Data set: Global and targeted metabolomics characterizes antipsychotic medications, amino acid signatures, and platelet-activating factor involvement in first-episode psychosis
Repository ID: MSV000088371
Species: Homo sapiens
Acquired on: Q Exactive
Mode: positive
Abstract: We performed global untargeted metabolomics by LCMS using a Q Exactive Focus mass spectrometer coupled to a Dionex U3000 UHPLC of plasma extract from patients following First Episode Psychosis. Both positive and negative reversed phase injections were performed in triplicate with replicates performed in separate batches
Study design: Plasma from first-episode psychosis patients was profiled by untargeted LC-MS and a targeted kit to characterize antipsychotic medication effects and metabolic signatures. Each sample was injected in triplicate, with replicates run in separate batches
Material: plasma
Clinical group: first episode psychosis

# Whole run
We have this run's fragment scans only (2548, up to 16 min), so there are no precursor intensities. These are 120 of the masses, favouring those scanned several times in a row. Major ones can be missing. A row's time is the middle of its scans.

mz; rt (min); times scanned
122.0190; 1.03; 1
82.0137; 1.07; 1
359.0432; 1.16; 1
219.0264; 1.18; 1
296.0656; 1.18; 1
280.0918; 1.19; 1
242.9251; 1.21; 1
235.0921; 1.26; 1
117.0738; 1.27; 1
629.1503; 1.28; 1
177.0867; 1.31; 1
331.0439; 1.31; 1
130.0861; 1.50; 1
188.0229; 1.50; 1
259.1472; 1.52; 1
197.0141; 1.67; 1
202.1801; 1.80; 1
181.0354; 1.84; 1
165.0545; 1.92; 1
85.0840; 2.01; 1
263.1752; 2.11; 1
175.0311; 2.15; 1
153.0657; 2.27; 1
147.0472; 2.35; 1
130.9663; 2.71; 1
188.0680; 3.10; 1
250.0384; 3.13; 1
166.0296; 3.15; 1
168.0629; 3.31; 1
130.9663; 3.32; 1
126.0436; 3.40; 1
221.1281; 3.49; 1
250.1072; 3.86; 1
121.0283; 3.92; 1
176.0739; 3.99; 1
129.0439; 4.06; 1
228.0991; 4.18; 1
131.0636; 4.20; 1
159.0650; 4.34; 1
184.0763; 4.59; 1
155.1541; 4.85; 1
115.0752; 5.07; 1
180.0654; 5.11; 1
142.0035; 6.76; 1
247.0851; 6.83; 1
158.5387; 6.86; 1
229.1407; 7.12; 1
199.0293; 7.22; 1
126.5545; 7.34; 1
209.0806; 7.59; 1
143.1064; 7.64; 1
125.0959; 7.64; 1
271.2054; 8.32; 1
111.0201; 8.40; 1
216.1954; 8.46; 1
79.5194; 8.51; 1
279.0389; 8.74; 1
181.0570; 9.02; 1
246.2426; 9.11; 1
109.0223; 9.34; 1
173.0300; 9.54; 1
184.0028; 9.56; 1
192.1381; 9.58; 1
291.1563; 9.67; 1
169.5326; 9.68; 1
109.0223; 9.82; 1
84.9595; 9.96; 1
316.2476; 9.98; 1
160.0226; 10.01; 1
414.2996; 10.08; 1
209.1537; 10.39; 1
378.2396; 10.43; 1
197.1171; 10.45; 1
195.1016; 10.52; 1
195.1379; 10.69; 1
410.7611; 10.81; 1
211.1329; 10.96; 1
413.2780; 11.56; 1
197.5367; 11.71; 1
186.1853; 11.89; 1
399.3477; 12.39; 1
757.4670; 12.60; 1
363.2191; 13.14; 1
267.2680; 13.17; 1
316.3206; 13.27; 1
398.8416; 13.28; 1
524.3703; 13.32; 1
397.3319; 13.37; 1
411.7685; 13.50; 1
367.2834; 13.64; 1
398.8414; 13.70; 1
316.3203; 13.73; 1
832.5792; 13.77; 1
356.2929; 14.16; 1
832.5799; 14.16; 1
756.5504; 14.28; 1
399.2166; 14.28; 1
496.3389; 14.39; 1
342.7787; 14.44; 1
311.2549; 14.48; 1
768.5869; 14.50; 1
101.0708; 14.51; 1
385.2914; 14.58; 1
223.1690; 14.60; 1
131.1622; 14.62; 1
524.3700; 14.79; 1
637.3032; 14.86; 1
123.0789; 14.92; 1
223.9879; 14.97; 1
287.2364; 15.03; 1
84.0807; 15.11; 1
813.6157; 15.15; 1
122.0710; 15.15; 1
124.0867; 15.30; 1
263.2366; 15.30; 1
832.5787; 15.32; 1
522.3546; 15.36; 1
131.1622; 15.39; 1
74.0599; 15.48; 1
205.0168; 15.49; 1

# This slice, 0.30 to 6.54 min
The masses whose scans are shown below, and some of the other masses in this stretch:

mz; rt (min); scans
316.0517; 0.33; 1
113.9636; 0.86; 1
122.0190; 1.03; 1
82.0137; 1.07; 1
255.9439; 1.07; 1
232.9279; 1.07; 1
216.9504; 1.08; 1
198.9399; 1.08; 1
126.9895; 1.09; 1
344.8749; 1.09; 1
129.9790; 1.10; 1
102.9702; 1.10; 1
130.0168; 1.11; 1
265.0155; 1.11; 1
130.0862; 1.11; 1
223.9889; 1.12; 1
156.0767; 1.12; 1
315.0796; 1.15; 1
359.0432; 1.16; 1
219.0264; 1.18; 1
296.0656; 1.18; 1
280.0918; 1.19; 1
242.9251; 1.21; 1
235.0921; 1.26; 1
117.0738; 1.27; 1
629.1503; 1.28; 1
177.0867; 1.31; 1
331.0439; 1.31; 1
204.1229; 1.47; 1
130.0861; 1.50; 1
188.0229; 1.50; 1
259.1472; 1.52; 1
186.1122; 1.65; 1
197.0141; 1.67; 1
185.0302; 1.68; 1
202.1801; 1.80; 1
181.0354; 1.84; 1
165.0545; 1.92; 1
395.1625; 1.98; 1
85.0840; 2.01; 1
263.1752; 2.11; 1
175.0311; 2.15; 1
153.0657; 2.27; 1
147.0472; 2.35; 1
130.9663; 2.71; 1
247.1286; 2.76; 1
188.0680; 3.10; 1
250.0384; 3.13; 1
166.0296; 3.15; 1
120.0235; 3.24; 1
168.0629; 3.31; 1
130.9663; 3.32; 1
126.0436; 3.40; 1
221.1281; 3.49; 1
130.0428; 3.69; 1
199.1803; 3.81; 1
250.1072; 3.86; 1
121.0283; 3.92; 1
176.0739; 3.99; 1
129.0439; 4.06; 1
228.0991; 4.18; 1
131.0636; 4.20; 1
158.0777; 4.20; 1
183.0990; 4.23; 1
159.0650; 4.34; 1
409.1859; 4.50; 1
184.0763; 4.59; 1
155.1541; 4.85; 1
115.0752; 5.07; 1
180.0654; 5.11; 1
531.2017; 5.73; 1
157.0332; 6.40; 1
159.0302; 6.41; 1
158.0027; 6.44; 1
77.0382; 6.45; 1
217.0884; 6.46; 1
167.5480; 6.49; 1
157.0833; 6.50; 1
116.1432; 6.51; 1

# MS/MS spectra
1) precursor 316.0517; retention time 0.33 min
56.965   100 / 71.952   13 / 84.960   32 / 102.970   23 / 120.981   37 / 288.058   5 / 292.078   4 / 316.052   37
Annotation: Likely inorganic or metal-containing ion.

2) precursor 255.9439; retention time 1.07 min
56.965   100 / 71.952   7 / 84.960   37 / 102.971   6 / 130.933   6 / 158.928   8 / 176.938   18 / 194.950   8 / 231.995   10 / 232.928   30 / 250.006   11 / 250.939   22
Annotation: Likely inorganic or metal-containing ion.

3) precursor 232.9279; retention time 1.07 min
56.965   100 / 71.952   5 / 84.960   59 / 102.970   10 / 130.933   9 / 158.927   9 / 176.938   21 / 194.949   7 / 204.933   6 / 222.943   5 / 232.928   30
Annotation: Likely inorganic or metal-containing ion.

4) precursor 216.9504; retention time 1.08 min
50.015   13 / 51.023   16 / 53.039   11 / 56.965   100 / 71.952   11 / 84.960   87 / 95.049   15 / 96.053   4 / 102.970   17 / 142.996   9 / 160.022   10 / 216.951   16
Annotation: Unassigned.

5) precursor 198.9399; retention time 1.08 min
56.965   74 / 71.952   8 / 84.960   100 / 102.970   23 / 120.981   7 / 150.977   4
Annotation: Likely inorganic or metal-containing ion.

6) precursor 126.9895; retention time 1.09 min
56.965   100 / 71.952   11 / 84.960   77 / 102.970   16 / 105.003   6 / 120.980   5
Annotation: Likely inorganic or metal-containing ion.

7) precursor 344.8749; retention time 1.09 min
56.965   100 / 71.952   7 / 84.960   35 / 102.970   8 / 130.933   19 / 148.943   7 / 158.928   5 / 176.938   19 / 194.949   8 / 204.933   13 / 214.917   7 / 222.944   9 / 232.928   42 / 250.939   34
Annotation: Likely inorganic or metal-containing ion.

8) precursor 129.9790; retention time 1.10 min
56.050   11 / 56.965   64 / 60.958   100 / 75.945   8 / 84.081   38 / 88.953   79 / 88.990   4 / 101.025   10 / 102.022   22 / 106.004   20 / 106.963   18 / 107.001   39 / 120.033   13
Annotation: Probably not a sample metabolite as such: nickel adduct ion, NiC3H6NO+. A better scan would help confirm this.

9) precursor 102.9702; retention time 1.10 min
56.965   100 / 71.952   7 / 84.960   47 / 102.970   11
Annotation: Likely inorganic or metal-containing ion.

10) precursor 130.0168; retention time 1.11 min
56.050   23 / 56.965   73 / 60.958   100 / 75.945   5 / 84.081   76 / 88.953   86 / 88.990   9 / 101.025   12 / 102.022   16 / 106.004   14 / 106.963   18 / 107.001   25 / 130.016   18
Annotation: Losses from the precursor: CO to 102.022.

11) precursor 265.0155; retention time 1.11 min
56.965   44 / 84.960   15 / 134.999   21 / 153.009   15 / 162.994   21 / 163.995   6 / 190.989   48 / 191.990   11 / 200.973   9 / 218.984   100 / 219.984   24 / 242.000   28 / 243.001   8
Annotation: Likely metal adduct ion.

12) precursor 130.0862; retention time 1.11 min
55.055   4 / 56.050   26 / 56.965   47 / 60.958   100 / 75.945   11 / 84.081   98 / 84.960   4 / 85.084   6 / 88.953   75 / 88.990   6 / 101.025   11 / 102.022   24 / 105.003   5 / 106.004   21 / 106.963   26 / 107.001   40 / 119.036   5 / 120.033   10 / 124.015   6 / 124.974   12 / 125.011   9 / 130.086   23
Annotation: Ion formula C6H12NO2+; adduct and structure open. Much of the strong signal is not assigned to this ion.

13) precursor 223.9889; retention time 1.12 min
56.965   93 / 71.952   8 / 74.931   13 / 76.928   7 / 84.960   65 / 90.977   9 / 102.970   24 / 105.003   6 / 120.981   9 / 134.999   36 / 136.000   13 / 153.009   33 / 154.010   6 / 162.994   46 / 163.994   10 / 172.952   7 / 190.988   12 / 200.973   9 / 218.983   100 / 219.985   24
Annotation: Likely inorganic or metal-containing ion.

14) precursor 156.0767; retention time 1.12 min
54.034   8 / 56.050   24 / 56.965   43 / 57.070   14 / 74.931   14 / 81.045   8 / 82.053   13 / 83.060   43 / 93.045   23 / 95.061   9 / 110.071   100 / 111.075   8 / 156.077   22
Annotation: Likely histidine, NC(Cc1c[nH]cn1)C(=O)O (C6H9N3O2, [M+H]+). Class: Carboxylic acids and derivatives.
Annotated peaks:
  54.034 = C3H4N+
  56.050 = C3H6N+
  57.070 = C4H9+
  81.045 = C4H5N2+ (piece *Cc1c[nH]cn1)
  83.060 = C4H7N2+ (piece *Cc1c[nH]cn1)
  93.045 = C5H5N2+
  95.061 = C5H7N2+
  110.071 = C5H8N3+ histidine immonium
  156.077 = C6H10N3O2+ (precursor)
Possible structures for C6H9N3O2 [M+H]+ (probability):
  histidine, NC(Cc1c[nH]cn1)C(=O)O, p=90%
  something else, p=10%

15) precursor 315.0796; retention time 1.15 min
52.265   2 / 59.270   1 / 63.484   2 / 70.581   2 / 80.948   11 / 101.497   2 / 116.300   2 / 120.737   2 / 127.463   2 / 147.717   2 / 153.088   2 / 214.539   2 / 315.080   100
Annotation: Tentative composition C10H16N2NaO8+. A better scan would help confirm this.

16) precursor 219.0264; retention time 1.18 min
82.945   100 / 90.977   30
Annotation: Likely inorganic or metal-containing ion. A better scan would help confirm this.

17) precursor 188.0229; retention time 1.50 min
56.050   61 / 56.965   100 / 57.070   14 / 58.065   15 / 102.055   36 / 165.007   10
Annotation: Low-mass fragments fit 56.050 C3H6N+.

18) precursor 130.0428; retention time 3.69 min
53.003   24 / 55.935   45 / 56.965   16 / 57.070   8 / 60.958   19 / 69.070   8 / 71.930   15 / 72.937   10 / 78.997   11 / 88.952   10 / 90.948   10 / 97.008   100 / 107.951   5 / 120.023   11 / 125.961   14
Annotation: Low-mass fragments fit 69.070 C5H9+.

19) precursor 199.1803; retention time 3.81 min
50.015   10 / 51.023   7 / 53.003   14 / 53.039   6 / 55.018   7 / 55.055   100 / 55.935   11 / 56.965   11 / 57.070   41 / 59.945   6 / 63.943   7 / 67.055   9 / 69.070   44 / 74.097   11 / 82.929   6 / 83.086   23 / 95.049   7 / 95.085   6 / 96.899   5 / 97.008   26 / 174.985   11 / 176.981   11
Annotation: Ion C11H23N2O+, likely [M+H]+ of C11H22N2O; structure open.
Annotated peaks:
  51.023 = C4H3+
  53.003 = C3HO+
  53.039 = C4H5+
  55.018 = C3H3O+
  55.055 = C4H7+
  57.070 = C4H9+
  67.055 = C5H7+
  69.070 = C5H9+
  74.097 = C4H12N+
  83.086 = C6H11+
  95.049 = C6H7O+
  95.085 = C7H11+

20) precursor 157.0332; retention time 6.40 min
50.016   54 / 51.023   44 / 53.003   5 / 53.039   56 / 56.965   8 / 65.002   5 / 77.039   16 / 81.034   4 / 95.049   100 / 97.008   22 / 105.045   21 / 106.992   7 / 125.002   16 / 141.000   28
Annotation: Low-mass fragments fit 95.049 C6H7O+, 77.039 C6H5+, 53.039 C4H5+, 51.023 C4H3+.

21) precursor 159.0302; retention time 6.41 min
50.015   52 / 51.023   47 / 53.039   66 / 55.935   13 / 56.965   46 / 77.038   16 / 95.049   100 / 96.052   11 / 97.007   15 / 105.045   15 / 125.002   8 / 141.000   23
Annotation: Ion formula C6H8NO2S+; adduct and structure open. Class: Benzene and substituted derivatives. The selected precursor is its M+1 isotope peak.

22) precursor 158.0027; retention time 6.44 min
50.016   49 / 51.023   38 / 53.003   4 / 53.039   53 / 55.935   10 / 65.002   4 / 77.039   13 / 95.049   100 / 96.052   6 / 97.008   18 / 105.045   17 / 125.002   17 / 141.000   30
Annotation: No confident match or formula.

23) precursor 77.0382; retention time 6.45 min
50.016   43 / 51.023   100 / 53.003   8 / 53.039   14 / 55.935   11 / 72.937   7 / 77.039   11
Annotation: Tentatively Phenol, Oc1ccccc1 (C6H6O, [M+H-H2O]+).
Annotated peaks:
  50.016 = C4H2+•
  51.023 = C4H3+
  77.039 = C6H5+ (precursor)
Possible structures for C6H6O [M+H-H2O]+ (probability):
  Phenol, Oc1ccccc1, p=68%
  something else, p=32%

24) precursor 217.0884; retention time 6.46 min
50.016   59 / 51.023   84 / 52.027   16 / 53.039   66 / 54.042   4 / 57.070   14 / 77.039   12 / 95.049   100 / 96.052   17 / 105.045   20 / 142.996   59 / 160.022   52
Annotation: Low-mass fragments fit 95.049 C6H7O+, 57.070 C4H9+, 53.039 C4H5+, 51.023 C4H3+. Candidate ion formulas, none certain: C10H17O3S+ 0.15.

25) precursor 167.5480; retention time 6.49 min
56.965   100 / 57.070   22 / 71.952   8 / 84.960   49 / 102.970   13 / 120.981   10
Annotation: Likely inorganic or metal-containing ion.

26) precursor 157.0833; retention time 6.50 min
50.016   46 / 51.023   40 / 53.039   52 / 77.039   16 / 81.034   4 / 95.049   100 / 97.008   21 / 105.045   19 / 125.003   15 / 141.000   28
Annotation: Tentative composition C6H14NaO3+. The call may need more than this one scan.

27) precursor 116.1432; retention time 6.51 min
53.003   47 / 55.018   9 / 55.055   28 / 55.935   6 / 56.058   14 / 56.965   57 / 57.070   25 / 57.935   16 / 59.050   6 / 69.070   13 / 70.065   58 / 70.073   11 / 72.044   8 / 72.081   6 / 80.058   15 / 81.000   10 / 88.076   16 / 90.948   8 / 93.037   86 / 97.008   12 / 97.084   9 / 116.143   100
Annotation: Losses from the precursor: C3H9N to 57.070. Low-mass fragments fit 72.081 C4H10N+, 57.070 C4H9+.

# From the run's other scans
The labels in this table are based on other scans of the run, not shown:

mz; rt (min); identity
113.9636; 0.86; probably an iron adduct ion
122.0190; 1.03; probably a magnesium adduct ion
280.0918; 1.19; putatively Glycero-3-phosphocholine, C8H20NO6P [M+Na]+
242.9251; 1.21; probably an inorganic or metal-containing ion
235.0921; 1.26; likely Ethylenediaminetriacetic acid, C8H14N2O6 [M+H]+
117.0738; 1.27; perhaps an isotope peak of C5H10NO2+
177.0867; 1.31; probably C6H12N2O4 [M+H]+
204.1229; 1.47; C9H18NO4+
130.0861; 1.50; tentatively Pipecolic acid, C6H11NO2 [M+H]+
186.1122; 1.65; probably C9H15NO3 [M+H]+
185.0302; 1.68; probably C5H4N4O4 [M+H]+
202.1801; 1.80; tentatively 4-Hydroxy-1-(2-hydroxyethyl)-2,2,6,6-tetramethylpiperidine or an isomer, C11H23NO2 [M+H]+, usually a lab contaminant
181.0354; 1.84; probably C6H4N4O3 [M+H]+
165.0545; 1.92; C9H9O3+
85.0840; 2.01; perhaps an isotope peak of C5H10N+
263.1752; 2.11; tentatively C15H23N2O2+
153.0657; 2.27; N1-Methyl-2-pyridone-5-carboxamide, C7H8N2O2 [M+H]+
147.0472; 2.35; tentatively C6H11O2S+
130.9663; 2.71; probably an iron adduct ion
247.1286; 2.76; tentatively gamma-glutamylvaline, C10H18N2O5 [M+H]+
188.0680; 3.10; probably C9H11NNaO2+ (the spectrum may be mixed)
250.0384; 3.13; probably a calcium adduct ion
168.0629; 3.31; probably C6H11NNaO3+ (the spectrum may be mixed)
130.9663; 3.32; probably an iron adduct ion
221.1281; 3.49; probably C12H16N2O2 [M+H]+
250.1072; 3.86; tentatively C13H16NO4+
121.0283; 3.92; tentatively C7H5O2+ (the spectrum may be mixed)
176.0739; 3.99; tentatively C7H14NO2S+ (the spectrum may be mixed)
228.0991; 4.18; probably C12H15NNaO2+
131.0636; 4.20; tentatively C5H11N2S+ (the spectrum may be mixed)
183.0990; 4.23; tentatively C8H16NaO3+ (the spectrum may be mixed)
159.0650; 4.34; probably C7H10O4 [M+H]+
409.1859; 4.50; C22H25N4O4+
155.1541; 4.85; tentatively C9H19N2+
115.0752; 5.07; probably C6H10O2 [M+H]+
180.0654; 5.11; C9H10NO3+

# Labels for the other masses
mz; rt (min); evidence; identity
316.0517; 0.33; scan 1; probably an inorganic or metal-containing ion
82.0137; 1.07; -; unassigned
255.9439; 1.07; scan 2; probably an inorganic or metal-containing ion
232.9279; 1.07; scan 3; probably an inorganic or metal-containing ion
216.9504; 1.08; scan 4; unassigned
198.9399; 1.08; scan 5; probably an inorganic or metal-containing ion
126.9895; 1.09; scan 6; probably an inorganic or metal-containing ion
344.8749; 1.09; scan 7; probably an inorganic or metal-containing ion
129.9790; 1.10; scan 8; probably a nickel adduct ion
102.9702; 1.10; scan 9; probably an inorganic or metal-containing ion
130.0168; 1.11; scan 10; unassigned
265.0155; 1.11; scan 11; probably a metal adduct ion
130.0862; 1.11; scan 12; probably C6H12NO2+ (the spectrum may be mixed)
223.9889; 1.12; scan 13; probably an inorganic or metal-containing ion
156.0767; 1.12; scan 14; likely histidine, C6H9N3O2 [M+H]+
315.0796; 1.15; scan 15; tentatively C10H16N2NaO8+
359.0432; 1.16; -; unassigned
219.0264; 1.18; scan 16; probably an inorganic or metal-containing ion
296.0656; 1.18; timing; probably [M+K]+ of the molecule that gives 280.0918 (putatively Glycero-3-phosphocholine)
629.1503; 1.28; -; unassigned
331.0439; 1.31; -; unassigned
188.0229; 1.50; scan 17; unassigned
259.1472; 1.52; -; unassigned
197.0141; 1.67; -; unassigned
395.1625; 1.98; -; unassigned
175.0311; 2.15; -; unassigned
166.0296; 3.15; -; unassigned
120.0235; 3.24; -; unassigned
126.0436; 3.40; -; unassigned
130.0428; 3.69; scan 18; unassigned
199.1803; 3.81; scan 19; probably C11H22N2O [M+H]+
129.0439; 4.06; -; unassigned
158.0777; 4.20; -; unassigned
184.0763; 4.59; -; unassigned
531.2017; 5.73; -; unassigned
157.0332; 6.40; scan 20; unassigned
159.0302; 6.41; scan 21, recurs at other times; perhaps an isotope peak of C6H8NO2S+ (perhaps background, or a peak's tail)
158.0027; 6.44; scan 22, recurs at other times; unassigned (perhaps background, or a peak's tail)
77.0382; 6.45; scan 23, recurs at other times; tentatively Phenol, C6H6O [M+H-H2O]+ (perhaps background, or a peak's tail)
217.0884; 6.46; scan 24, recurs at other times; unassigned (perhaps background, or a peak's tail)
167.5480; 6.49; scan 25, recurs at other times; probably an inorganic or metal-containing ion (perhaps background, or a peak's tail)
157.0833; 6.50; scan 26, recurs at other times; tentatively C6H14NaO3+ (perhaps background, or a peak's tail)
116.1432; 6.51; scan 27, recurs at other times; unassigned (perhaps background, or a peak's tail)

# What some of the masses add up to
- At 1.19 min, 2 masses probably come from one molecule, putatively Glycero-3-phosphocholine (C8H20NO6P): 280.0918 [M+Na]+ and 296.0656 [M+K]+.